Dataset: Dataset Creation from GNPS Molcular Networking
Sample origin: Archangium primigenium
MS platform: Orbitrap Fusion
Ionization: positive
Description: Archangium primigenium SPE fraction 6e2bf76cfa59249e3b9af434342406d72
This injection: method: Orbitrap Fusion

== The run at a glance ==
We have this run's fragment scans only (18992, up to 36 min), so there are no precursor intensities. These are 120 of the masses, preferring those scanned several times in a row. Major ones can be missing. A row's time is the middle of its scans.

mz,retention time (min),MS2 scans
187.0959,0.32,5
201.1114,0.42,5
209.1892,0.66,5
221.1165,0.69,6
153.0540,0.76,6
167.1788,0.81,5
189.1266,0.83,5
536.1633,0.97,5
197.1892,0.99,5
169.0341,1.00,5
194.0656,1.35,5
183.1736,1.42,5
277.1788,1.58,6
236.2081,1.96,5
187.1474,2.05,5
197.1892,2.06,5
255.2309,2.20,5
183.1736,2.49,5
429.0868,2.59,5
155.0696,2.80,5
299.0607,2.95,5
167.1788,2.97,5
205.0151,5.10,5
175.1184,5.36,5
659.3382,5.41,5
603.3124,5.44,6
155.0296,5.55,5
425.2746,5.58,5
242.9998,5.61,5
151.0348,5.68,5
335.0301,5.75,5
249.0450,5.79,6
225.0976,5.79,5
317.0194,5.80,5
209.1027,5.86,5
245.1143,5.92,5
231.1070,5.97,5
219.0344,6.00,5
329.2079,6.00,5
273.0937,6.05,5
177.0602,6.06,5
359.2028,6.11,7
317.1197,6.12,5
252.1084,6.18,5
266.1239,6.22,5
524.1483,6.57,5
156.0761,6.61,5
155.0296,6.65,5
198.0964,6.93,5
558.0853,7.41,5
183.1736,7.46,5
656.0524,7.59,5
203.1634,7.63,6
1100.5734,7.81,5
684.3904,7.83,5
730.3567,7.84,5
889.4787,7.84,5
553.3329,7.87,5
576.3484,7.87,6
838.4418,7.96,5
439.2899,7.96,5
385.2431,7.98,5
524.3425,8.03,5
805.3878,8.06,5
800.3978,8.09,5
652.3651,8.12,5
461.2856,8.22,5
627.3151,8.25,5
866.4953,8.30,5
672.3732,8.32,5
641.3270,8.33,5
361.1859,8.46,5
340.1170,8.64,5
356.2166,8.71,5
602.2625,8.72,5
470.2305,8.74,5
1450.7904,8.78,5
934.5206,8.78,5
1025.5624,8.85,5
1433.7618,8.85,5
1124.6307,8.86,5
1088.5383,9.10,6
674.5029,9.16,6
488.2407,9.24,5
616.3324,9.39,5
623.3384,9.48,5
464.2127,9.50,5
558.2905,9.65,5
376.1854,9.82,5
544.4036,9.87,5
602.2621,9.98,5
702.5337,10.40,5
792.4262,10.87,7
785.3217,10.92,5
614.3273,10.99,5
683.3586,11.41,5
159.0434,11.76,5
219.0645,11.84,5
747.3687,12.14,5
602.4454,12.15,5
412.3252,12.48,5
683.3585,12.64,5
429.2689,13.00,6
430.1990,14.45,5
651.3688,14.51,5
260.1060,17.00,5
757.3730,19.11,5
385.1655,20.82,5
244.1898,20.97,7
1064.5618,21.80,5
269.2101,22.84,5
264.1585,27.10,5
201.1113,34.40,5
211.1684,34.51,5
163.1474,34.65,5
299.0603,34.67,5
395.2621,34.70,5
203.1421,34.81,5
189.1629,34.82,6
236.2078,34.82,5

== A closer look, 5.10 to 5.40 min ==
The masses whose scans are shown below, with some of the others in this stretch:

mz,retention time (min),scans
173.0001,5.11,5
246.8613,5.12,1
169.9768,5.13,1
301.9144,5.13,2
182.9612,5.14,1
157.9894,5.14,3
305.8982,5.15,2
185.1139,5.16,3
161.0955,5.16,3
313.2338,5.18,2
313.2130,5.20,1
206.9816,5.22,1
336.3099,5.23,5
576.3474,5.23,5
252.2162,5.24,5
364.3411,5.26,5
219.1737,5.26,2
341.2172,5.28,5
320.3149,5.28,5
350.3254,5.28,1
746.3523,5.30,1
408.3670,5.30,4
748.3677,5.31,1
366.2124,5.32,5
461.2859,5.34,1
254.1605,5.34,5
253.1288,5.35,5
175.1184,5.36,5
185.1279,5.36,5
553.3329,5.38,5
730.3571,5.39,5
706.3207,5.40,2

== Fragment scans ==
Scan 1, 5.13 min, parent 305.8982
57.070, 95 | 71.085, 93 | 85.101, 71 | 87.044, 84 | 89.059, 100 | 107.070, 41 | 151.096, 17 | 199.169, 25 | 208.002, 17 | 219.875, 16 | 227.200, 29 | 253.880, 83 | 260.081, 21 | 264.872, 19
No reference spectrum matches. Formula: undetermined. Small ions: 89.059 C4H9O2+, 87.044 C4H7O2+, 85.101 C6H13+, 71.085 C5H11+, 57.070 C4H9+.

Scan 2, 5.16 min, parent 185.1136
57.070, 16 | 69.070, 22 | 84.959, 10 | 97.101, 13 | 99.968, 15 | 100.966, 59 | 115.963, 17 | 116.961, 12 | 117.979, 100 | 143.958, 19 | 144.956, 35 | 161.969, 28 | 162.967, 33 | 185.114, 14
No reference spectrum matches. Formula: undetermined. Small ions: 57.070 C4H9+.

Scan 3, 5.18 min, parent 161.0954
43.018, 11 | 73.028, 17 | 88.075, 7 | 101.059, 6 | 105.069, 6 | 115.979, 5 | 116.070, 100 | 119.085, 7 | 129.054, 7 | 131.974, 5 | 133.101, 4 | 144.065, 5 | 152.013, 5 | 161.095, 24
Ion formula C11H13O+; adduct and structure open. Another ion of the same compound would help confirm this. Much of the strong signal is not assigned to this ion.

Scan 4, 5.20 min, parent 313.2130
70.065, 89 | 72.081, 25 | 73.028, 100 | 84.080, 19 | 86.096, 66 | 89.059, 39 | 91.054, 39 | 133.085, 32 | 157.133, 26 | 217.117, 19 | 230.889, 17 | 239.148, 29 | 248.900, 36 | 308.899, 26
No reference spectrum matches. Formula: undetermined. Small ions: 157.133 C8H17N2O+, 133.085 C6H13O3+, 91.054 C7H7+, 89.059 C4H9O2+, 86.096 C5H12N+, 84.080 C5H10N+, 73.028 C3H5O2+, 72.081 C4H10N+, 70.065 C4H8N+.

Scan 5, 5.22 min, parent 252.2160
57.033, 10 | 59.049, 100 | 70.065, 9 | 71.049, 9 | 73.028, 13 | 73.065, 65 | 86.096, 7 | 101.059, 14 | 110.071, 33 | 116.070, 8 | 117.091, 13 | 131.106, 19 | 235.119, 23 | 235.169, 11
Ion C12H30NO4+, likely [M+NH4]+ of C12H26O4; structure open. This scan alone may not settle the call. Confidence 0.89.
Peak formulas, by exact mass: 131.106 = C7H15O2+ | 117.091 = C6H13O2+ | 101.059 = C5H9O2+ | 73.065 = C4H9O+ | 73.028 = C3H5O2+ | 71.049 = C4H7O+ | 59.049 = C3H7O+ | 57.033 = C3H5O+

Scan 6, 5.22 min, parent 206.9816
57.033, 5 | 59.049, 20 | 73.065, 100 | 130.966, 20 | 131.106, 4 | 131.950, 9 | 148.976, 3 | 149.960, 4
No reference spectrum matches. Formula: undetermined.

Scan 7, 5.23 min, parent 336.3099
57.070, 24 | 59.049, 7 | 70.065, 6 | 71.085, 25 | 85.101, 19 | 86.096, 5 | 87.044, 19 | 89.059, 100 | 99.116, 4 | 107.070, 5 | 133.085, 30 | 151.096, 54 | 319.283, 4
[M+NH4]+ of C18H38O4: Triethylene Glycol Monododecyl Ether, CCCCCCCCCCCCOCCOCCOCCO, or an isomer much like it. Confidence 0.90.
Ranked candidates for C18H38O4 [M+NH4]+: 0.34 Triethylene Glycol Monododecyl Ether, CCCCCCCCCCCCOCCOCCOCCO | 0.06 2-[2-[2-(10-methylundecoxy)ethoxy]ethoxy]ethanol, CC(C)CCCCCCCCCOCCOCCOCCO | 0.05 2-[2-[2-(3-methylundecoxy)ethoxy]ethoxy]ethanol, CCCCCCCCC(C)CCOCCOCCOCCO | 0.04 2-[2-[2-(9-methylundecoxy)ethoxy]ethoxy]ethanol, CCC(C)CCCCCCCCOCCOCCOCCO | 0.03 2-[2-[2-(5-methylundecoxy)ethoxy]ethoxy]ethanol, CCCCCCC(C)CCCCOCCOCCOCCO | 0.48 not listed
Peak formulas, by exact mass: 319.283 = C18H39O4+ (loss of NH3) | 151.096 = C6H15O4+ | 107.070 = C4H11O3+ | 87.044 = C4H7O2+ | 85.101 = C6H13+ | 71.085 = C5H11+ | 59.049 = C3H7O+ | 57.070 = C4H9+

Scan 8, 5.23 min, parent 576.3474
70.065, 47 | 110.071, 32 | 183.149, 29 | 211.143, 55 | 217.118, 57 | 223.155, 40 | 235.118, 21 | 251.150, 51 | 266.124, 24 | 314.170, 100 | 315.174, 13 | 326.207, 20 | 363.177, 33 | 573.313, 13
Ion C28H46N7O6+, likely [M+H]+ of C28H45N7O6; structure open. Confidence 0.99. Class: Polypeptides.
Peak formulas, by exact mass: 363.177 = C16H23N6O4+ | 266.124 = C11H16N5O3+ | 251.150 = C12H19N4O2+ | 235.118 = C11H15N4O2+ | 223.155 = C11H19N4O+ | 217.118 = C9H17N2O4+ | 211.143 = C11H19N2O2+ | 183.149 = C10H19N2O+ | 110.071 = C5H8N3+ | 70.065 = C4H8N+

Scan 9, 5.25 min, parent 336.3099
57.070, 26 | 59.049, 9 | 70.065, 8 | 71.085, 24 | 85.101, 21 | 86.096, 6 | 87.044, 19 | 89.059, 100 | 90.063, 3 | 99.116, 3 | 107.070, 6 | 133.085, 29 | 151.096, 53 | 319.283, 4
[M+NH4]+ of C18H38O4: Triethylene Glycol Monododecyl Ether, CCCCCCCCCCCCOCCOCCOCCO, or an isomer much like it. Confidence 0.90.
Ranked candidates for C18H38O4 [M+NH4]+: 0.34 Triethylene Glycol Monododecyl Ether, CCCCCCCCCCCCOCCOCCOCCO | 0.06 2-[2-[2-(10-methylundecoxy)ethoxy]ethoxy]ethanol, CC(C)CCCCCCCCCOCCOCCOCCO | 0.05 2-[2-[2-(3-methylundecoxy)ethoxy]ethoxy]ethanol, CCCCCCCCC(C)CCOCCOCCOCCO | 0.04 2-[2-[2-(9-methylundecoxy)ethoxy]ethoxy]ethanol, CCC(C)CCCCCCCCOCCOCCOCCO | 0.03 2-[2-[2-(5-methylundecoxy)ethoxy]ethoxy]ethanol, CCCCCCC(C)CCCCOCCOCCOCCO | 0.48 not listed
Peak formulas, by exact mass: 319.283 = C18H39O4+ (loss of NH3) | 151.096 = C6H15O4+ | 107.070 = C4H11O3+ | 87.044 = C4H7O2+ | 85.101 = C6H13+ | 71.085 = C5H11+ | 59.049 = C3H7O+ | 57.070 = C4H9+

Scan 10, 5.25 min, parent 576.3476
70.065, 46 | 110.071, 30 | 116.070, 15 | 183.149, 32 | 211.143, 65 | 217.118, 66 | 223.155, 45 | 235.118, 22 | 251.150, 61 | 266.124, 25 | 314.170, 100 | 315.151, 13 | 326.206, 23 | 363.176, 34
Ion C28H46N7O6+, likely [M+H]+ of C28H45N7O6; structure open. Confidence 0.99.
Peak formulas, by exact mass: 363.176 = C16H23N6O4+ | 326.206 = C16H28N3O4+ | 314.170 = C14H24N3O5+ | 266.124 = C11H16N5O3+ | 251.150 = C12H19N4O2+ | 235.118 = C11H15N4O2+ | 223.155 = C11H19N4O+ | 217.118 = C9H17N2O4+ | 211.143 = C11H19N2O2+ | 183.149 = C10H19N2O+ | 116.070 = C5H10NO2+ | 110.071 = C5H8N3+ | 70.065 = C4H8N+

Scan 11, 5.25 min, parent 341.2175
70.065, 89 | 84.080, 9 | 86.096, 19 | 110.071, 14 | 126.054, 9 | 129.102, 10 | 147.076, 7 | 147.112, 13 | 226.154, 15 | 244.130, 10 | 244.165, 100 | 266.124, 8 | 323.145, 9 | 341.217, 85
[M+H]+ of C16H28N4O4. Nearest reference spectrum prolylprolyllysine, NCCCCC(NC(=O)C1CCCN1C(=O)C1CCCN1)C(=O)O; the fit is partial, so an isomer is as likely.
Peak formulas, by exact mass: 341.217 = C16H29N4O4+ precursor | 244.165 = C11H22N3O3+ (loss of C5H7NO) | 226.154 = C11H20N3O2+ | 147.112 = C6H15N2O2+ | 129.102 = C6H13N2O+ | 126.054 = C6H8NO2+ | 110.071 = C5H8N3+ | 86.096 = C5H12N+ | 84.080 = C5H10N+ | 70.065 = C4H8N+

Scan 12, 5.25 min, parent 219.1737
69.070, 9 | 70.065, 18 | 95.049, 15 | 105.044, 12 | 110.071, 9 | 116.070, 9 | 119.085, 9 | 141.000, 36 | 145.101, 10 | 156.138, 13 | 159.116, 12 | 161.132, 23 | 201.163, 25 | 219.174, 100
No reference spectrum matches. Formula: undetermined. Precursor loses H2O to 201.163. Small ions: 161.132 C12H17+, 159.116 C12H15+, 145.101 C11H13+, 119.085 C9H11+, 95.049 C6H7O+, 69.070 C5H9+.

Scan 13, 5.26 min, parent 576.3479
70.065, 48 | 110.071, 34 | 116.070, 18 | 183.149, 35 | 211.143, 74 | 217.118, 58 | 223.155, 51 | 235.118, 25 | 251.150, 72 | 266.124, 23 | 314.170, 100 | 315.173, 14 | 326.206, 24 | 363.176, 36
Ion C28H46N7O6+, likely [M+H]+ of C28H45N7O6; structure open. Confidence 0.99. Class: Polypeptides.
Peak formulas, by exact mass: 363.176 = C16H23N6O4+ | 326.206 = C16H28N3O4+ | 314.170 = C14H24N3O5+ | 266.124 = C11H16N5O3+ | 251.150 = C12H19N4O2+ | 235.118 = C11H15N4O2+ | 223.155 = C11H19N4O+ | 217.118 = C9H17N2O4+ | 211.143 = C11H19N2O2+ | 183.149 = C10H19N2O+ | 116.070 = C5H10NO2+ | 110.071 = C5H8N3+ | 70.065 = C4H8N+

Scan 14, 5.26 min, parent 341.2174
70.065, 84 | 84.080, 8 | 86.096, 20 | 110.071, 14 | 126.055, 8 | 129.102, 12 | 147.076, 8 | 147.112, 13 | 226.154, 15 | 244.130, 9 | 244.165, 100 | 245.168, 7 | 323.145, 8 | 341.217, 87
C16H28N4O4, [M+H]+: prolylprolyllysine or an isomer (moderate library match). NCCCCC(NC(=O)C1CCCN1C(=O)C1CCCN1)C(=O)O. Belongs to Organic Polymers / Polypeptides.
Peak formulas, by exact mass: 341.217 = C16H29N4O4+ precursor | 244.165 = C11H22N3O3+ (loss of C5H7NO) | 226.154 = C11H20N3O2+ | 147.112 = C6H15N2O2+ | 129.102 = C6H13N2O+ | 126.055 = C6H8NO2+ | 110.071 = C5H8N3+ | 86.096 = C5H12N+ | 84.080 = C5H10N+ | 70.065 = C4H8N+

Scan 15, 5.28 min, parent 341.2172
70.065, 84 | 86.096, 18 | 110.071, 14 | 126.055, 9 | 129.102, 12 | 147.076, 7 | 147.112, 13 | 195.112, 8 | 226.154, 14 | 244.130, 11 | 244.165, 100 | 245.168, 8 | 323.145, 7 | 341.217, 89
Level 3: C16H28N4O4 | [M+H]+ | prolylprolyllysine or isomer | NCCCCC(NC(=O)C1CCCN1C(=O)C1CCCN1)C(=O)O.
Peak formulas, by exact mass: 341.217 = C16H29N4O4+ precursor | 244.165 = C11H22N3O3+ (loss of C5H7NO) | 226.154 = C11H20N3O2+ | 195.112 = C10H15N2O2+ | 147.112 = C6H15N2O2+ | 129.102 = C6H13N2O+ | 126.055 = C6H8NO2+ | 110.071 = C5H8N3+ | 86.096 = C5H12N+ | 70.065 = C4H8N+

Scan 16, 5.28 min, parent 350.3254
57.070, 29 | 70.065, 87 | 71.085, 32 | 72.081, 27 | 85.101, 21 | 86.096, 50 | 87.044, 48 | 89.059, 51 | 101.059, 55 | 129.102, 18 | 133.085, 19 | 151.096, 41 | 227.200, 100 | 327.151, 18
Best ion formula, uncertain: C19H44NO4+. This scan alone may not settle the call. Confidence 0.87.
Peak formulas, by exact mass: 151.096 = C6H15O4+ | 101.059 = C5H9O2+ | 87.044 = C4H7O2+ | 85.101 = C6H13+ | 71.085 = C5H11+ | 57.070 = C4H9+

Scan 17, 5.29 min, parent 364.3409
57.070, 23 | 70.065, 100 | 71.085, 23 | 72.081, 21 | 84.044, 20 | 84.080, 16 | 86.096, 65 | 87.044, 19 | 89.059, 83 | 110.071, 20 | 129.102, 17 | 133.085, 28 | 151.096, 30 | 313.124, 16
Best ion formula, uncertain: C20H46NO4+. Confidence 0.81.
Peak formulas, by exact mass: 151.096 = C6H15O4+ | 87.044 = C4H7O2+ | 71.085 = C5H11+ | 57.070 = C4H9+

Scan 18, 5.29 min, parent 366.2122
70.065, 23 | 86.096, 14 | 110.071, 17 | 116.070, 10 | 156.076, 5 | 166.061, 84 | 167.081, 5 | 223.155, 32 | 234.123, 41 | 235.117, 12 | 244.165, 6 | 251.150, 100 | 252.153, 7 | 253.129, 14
[M+H]+ of C17H27N5O4; a weak lead is CC(C)CC(N)C(=O)NC(Cc1cnc[nH]1)C(=O)N1CCCC1C(=O)O or something close to it. Confidence 0.52.
Ranked candidates for C17H27N5O4 [M+H]+: 0.22 CC(C)CC(N)C(=O)NC(Cc1cnc[nH]1)C(=O)N1CCCC1C(=O)O | 0.17 CCC(C)C(N)C(=O)NC(Cc1cnc[nH]1)C(=O)N1CCCC1C(=O)O | 0.61 not listed
Peak formulas, by exact mass: 253.129 = C11H17N4O3+ | 251.150 = C12H19N4O2+ | 244.165 = C11H22N3O3+ | 234.123 = C12H16N3O2+ | 223.155 = C11H19N4O+ | 167.081 = C8H11N2O2+ | 166.061 = C7H8N3O2+ | 156.076 = C6H10N3O2+ | 116.070 = C5H10NO2+ | 110.071 = C5H8N3+ | 86.096 = C5H12N+ | 70.065 = C4H8N+

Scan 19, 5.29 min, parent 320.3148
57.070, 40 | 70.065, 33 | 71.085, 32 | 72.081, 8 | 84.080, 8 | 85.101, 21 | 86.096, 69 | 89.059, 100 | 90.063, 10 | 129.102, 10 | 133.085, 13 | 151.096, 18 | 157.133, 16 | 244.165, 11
Best ion formula, uncertain: C18H42NO3+. The call may need more than this one scan. Confidence 0.63.
Peak formulas, by exact mass: 85.101 = C6H13+ | 71.085 = C5H11+ | 57.070 = C4H9+

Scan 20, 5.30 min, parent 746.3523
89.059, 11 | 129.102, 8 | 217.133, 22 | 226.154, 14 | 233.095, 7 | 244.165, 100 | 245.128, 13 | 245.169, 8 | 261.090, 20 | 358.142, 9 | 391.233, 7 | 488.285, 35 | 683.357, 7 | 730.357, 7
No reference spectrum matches. Formula candidates: C30H56N3O18+ 0.17. Small ions: 129.102 C6H13N2O+, 89.059 C4H9O2+.

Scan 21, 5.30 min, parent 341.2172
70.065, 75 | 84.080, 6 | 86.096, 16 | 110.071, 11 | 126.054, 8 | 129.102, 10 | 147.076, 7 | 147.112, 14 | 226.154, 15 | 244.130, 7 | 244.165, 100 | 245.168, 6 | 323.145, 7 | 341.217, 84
Formula C16H28N4O4, ion [M+H]+. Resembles prolylprolyllysine (NCCCCC(NC(=O)C1CCCN1C(=O)C1CCCN1)C(=O)O) but not peak for peak; possibly an isomer. (Organic Polymers / Polypeptides).
Peak formulas, by exact mass: 341.217 = C16H29N4O4+ precursor | 244.165 = C11H22N3O3+ (loss of C5H7NO) | 226.154 = C11H20N3O2+ | 147.112 = C6H15N2O2+ | 129.102 = C6H13N2O+ | 126.054 = C6H8NO2+ | 110.071 = C5H8N3+ | 86.096 = C5H12N+ | 84.080 = C5H10N+ | 70.065 = C4H8N+

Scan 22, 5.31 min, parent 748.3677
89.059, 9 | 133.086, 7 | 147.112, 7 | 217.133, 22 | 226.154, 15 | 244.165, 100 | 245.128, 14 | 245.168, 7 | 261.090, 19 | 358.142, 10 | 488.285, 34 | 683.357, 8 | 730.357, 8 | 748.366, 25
[M+H]+ of C35H53N7O9S; probably CSCCC(NC(=O)C(N)CCC(=O)O)C(=O)N1CCCC1C(=O)NC(Cc1ccccc1)C(=O)N1CCCC1C(=O)NC(CCCCN)C(=O)O or a near isomer. Confidence 0.74. Class: Polypeptides.
Peak formulas, by exact mass: 748.366 = C35H54N7O9S+ precursor | 730.357 = C35H52N7O8S+ (loss of H2O) | 245.128 = C14H17N2O2+ | 244.165 = C11H22N3O3+ | 226.154 = C11H20N3O2+ | 217.133 = C13H17N2O+ | 147.112 = C6H15N2O2+

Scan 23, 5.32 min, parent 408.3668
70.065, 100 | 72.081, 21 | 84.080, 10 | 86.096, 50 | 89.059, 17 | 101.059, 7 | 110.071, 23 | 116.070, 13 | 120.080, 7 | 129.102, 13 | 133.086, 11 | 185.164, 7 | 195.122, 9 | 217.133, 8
Ion formula C22H50NO5+; adduct and structure open. This scan alone may not settle the call. Confidence 0.90.
Peak formulas, by exact mass: 195.122 = C8H19O5+ | 101.059 = C5H9O2+

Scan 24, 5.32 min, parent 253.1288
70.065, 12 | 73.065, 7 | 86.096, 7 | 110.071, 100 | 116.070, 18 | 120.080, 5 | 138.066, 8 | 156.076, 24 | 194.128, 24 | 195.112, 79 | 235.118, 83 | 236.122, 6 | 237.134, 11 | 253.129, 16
Ion formula C11H17N4O3+; adduct and structure open. Confidence 1.00. Class: Carboxylic acids and derivatives.
Peak formulas, by exact mass: 253.129 = C11H17N4O3+ precursor | 235.118 = C11H15N4O2+ (loss of H2O) | 195.112 = C10H15N2O2+ (loss of CH2N2O) | 194.128 = C10H16N3O+ (loss of CHNO2) | 156.076 = C6H10N3O2+ (loss of C5H7NO) | 138.066 = C6H8N3O+ | 120.080 = C8H10N+ | 116.070 = C5H10NO2+ | 110.071 = C5H8N3+ | 86.096 = C5H12N+ | 73.065 = C4H9O+ | 70.065 = C4H8N+

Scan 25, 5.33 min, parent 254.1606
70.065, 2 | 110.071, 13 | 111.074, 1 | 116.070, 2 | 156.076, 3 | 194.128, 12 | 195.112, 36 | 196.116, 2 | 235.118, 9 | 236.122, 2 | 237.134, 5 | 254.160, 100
Ion formula C11H20N5O2+; adduct and structure open. Confidence 0.96.
Ranked candidates for C11H19N5O2 [M+H]+: 0.20 Verpacamide A, NC(N)=NCCCC1NC(=O)C2CCCN2C1=O | 0.80 not listed
Peak formulas, by exact mass: 254.160 = C11H20N5O2+ precursor | 237.134 = C11H17N4O2+ (loss of NH3) | 195.112 = C10H15N2O2+ (loss of CH5N3) | 194.128 = C10H16N3O+ (loss of CH4N2O) | 156.076 = C6H10N3O2+ (loss of C5H10N2) | 116.070 = C5H10NO2+ | 110.071 = C5H8N3+ | 70.065 = C4H8N+

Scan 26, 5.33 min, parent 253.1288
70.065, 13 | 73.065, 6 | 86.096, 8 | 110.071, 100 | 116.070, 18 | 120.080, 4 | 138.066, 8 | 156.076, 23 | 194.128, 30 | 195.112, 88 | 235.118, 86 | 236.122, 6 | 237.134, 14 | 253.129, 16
Ion formula C11H17N4O3+; adduct and structure open. Confidence 1.00.
Peak formulas, by exact mass: 253.129 = C11H17N4O3+ precursor | 235.118 = C11H15N4O2+ (loss of H2O) | 195.112 = C10H15N2O2+ (loss of CH2N2O) | 194.128 = C10H16N3O+ (loss of CHNO2) | 156.076 = C6H10N3O2+ (loss of C5H7NO) | 138.066 = C6H8N3O+ | 120.080 = C8H10N+ | 116.070 = C5H10NO2+ | 110.071 = C5H8N3+ | 86.096 = C5H12N+ | 73.065 = C4H9O+ | 70.065 = C4H8N+

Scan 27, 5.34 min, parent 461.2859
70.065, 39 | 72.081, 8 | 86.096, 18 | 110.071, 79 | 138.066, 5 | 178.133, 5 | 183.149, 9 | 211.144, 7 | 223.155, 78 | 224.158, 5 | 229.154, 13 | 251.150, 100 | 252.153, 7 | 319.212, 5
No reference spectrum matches. Formula: undetermined. Small ions: 110.071 C5H8N3+, 86.096 C5H12N+, 72.081 C4H10N+, 70.065 C4H8N+.

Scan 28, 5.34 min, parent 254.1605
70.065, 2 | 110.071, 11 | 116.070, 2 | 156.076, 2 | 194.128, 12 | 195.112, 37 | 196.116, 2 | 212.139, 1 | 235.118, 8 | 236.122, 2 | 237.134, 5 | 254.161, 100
Ion formula C11H20N5O2+; adduct and structure open. Confidence 0.96. Class: Carboxylic acids and derivatives.
Ranked candidates for C11H19N5O2 [M+H]+: 0.20 Verpacamide A, NC(N)=NCCCC1NC(=O)C2CCCN2C1=O | 0.80 not listed
Peak formulas, by exact mass: 254.161 = C11H20N5O2+ precursor | 237.134 = C11H17N4O2+ (loss of NH3) | 195.112 = C10H15N2O2+ (loss of CH5N3) | 194.128 = C10H16N3O+ (loss of CH4N2O) | 156.076 = C6H10N3O2+ (loss of C5H10N2) | 116.070 = C5H10NO2+ | 110.071 = C5H8N3+ | 70.065 = C4H8N+

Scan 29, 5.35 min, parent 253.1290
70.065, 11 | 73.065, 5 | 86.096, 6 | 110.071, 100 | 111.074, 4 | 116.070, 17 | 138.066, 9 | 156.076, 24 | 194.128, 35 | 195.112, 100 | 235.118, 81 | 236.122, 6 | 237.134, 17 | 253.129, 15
Ion formula C11H17N4O3+; adduct and structure open. Confidence 1.00. Class: Carboxylic acids and derivatives.
Peak formulas, by exact mass: 253.129 = C11H17N4O3+ precursor | 235.118 = C11H15N4O2+ (loss of H2O) | 195.112 = C10H15N2O2+ (loss of CH2N2O) | 194.128 = C10H16N3O+ (loss of CHNO2) | 156.076 = C6H10N3O2+ (loss of C5H7NO) | 138.066 = C6H8N3O+ | 116.070 = C5H10NO2+ | 110.071 = C5H8N3+ | 86.096 = C5H12N+ | 73.065 = C4H9O+ | 70.065 = C4H8N+

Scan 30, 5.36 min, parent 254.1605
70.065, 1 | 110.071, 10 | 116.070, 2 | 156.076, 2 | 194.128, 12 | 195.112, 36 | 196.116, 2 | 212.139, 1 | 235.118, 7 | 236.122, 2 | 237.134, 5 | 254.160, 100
Ion formula C11H20N5O2+; adduct and structure open. Confidence 0.96. Class: Carboxylic acids and derivatives.
Ranked candidates for C11H19N5O2 [M+H]+: 0.20 Verpacamide A, NC(N)=NCCCC1NC(=O)C2CCCN2C1=O | 0.80 not listed
Peak formulas, by exact mass: 254.160 = C11H20N5O2+ precursor | 237.134 = C11H17N4O2+ (loss of NH3) | 195.112 = C10H15N2O2+ (loss of CH5N3) | 194.128 = C10H16N3O+ (loss of CH4N2O) | 156.076 = C6H10N3O2+ (loss of C5H10N2) | 116.070 = C5H10NO2+ | 110.071 = C5H8N3+

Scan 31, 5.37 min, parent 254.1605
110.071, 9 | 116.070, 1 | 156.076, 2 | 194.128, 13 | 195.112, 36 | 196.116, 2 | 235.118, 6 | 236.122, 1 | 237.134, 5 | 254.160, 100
Ion formula C11H20N5O2+; adduct and structure open. Confidence 0.96. Class: Carboxylic acids and derivatives.
Ranked candidates for C11H19N5O2 [M+H]+: 0.20 Verpacamide A, NC(N)=NCCCC1NC(=O)C2CCCN2C1=O | 0.80 not listed
Peak formulas, by exact mass: 254.160 = C11H20N5O2+ precursor | 237.134 = C11H17N4O2+ (loss of NH3) | 195.112 = C10H15N2O2+ (loss of CH5N3) | 194.128 = C10H16N3O+ (loss of CH4N2O) | 156.076 = C6H10N3O2+ (loss of C5H10N2) | 110.071 = C5H8N3+

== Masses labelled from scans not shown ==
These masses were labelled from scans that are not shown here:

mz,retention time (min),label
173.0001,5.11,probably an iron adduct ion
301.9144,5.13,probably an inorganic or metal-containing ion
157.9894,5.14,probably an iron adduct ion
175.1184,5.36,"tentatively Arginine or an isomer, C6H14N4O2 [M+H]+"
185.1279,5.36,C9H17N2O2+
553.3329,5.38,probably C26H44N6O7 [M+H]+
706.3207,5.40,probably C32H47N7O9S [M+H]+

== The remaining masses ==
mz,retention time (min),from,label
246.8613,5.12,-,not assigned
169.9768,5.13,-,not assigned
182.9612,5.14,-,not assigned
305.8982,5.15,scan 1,not assigned
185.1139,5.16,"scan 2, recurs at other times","not assigned (perhaps background, or a peak's tail)"
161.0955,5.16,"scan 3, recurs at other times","probably C11H13O+ (the spectrum may be mixed) (perhaps background, or a peak's tail)"
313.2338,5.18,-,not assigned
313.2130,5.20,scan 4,not assigned
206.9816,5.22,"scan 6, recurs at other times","not assigned (perhaps background, or a peak's tail)"
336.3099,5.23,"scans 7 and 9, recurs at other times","Triethylene Glycol Monododecyl Ether or an isomer, C18H38O4 [M+NH4]+, usually a lab contaminant (perhaps background, or a peak's tail)"
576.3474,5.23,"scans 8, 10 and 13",probably C28H45N7O6 [M+H]+
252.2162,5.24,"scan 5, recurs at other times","probably C12H26O4 [M+NH4]+ (perhaps background, or a peak's tail)"
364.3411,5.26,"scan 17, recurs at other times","tentatively C20H46NO4+ (perhaps background, or a peak's tail)"
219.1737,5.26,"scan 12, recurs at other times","not assigned (perhaps background, or a peak's tail)"
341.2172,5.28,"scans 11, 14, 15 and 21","tentatively prolylprolyllysine or an isomer, C16H28N4O4 [M+H]+"
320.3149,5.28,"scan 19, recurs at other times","tentatively C18H42NO3+ (perhaps background, or a peak's tail)"
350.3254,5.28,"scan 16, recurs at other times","tentatively C19H44NO4+ (perhaps background, or a peak's tail)"
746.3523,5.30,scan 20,not assigned
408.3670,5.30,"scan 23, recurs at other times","probably C22H50NO5+ (perhaps background, or a peak's tail)"
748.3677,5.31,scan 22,"likely CSCCC(NC(=O)C(N)CCC(=O)O)C(=O)N1CCCC1C(=O)NC(Cc1ccccc1)C(=O)N1CCCC1C(=O)NC(CCCCN)C(=O)O or an isomer, C35H53N7O9S [M+H]+"
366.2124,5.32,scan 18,"tentatively CC(C)CC(N)C(=O)NC(Cc1cnc[nH]1)C(=O)N1CCCC1C(=O)O or an isomer, C17H27N5O4 [M+H]+"
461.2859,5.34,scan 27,not assigned
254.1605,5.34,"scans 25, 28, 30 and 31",C11H20N5O2+
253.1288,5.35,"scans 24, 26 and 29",C11H17N4O3+
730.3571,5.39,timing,probably [M+H-H2O]+ of the molecule that gives 748.3677 (C35H53N7O9S)

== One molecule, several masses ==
- At 5.31 min, 2 masses probably come from one molecule, likely CSCCC(NC(=O)C(N)CCC(=O)O)C(=O)N1CCCC1C(=O)NC(Cc1ccccc1)C(=O)N1CCCC1C(=O)NC(CCCCN)C(=O)O or an isomer (C35H53N7O9S): 748.3677 [M+H]+ and 730.3571 [M+H-H2O]+.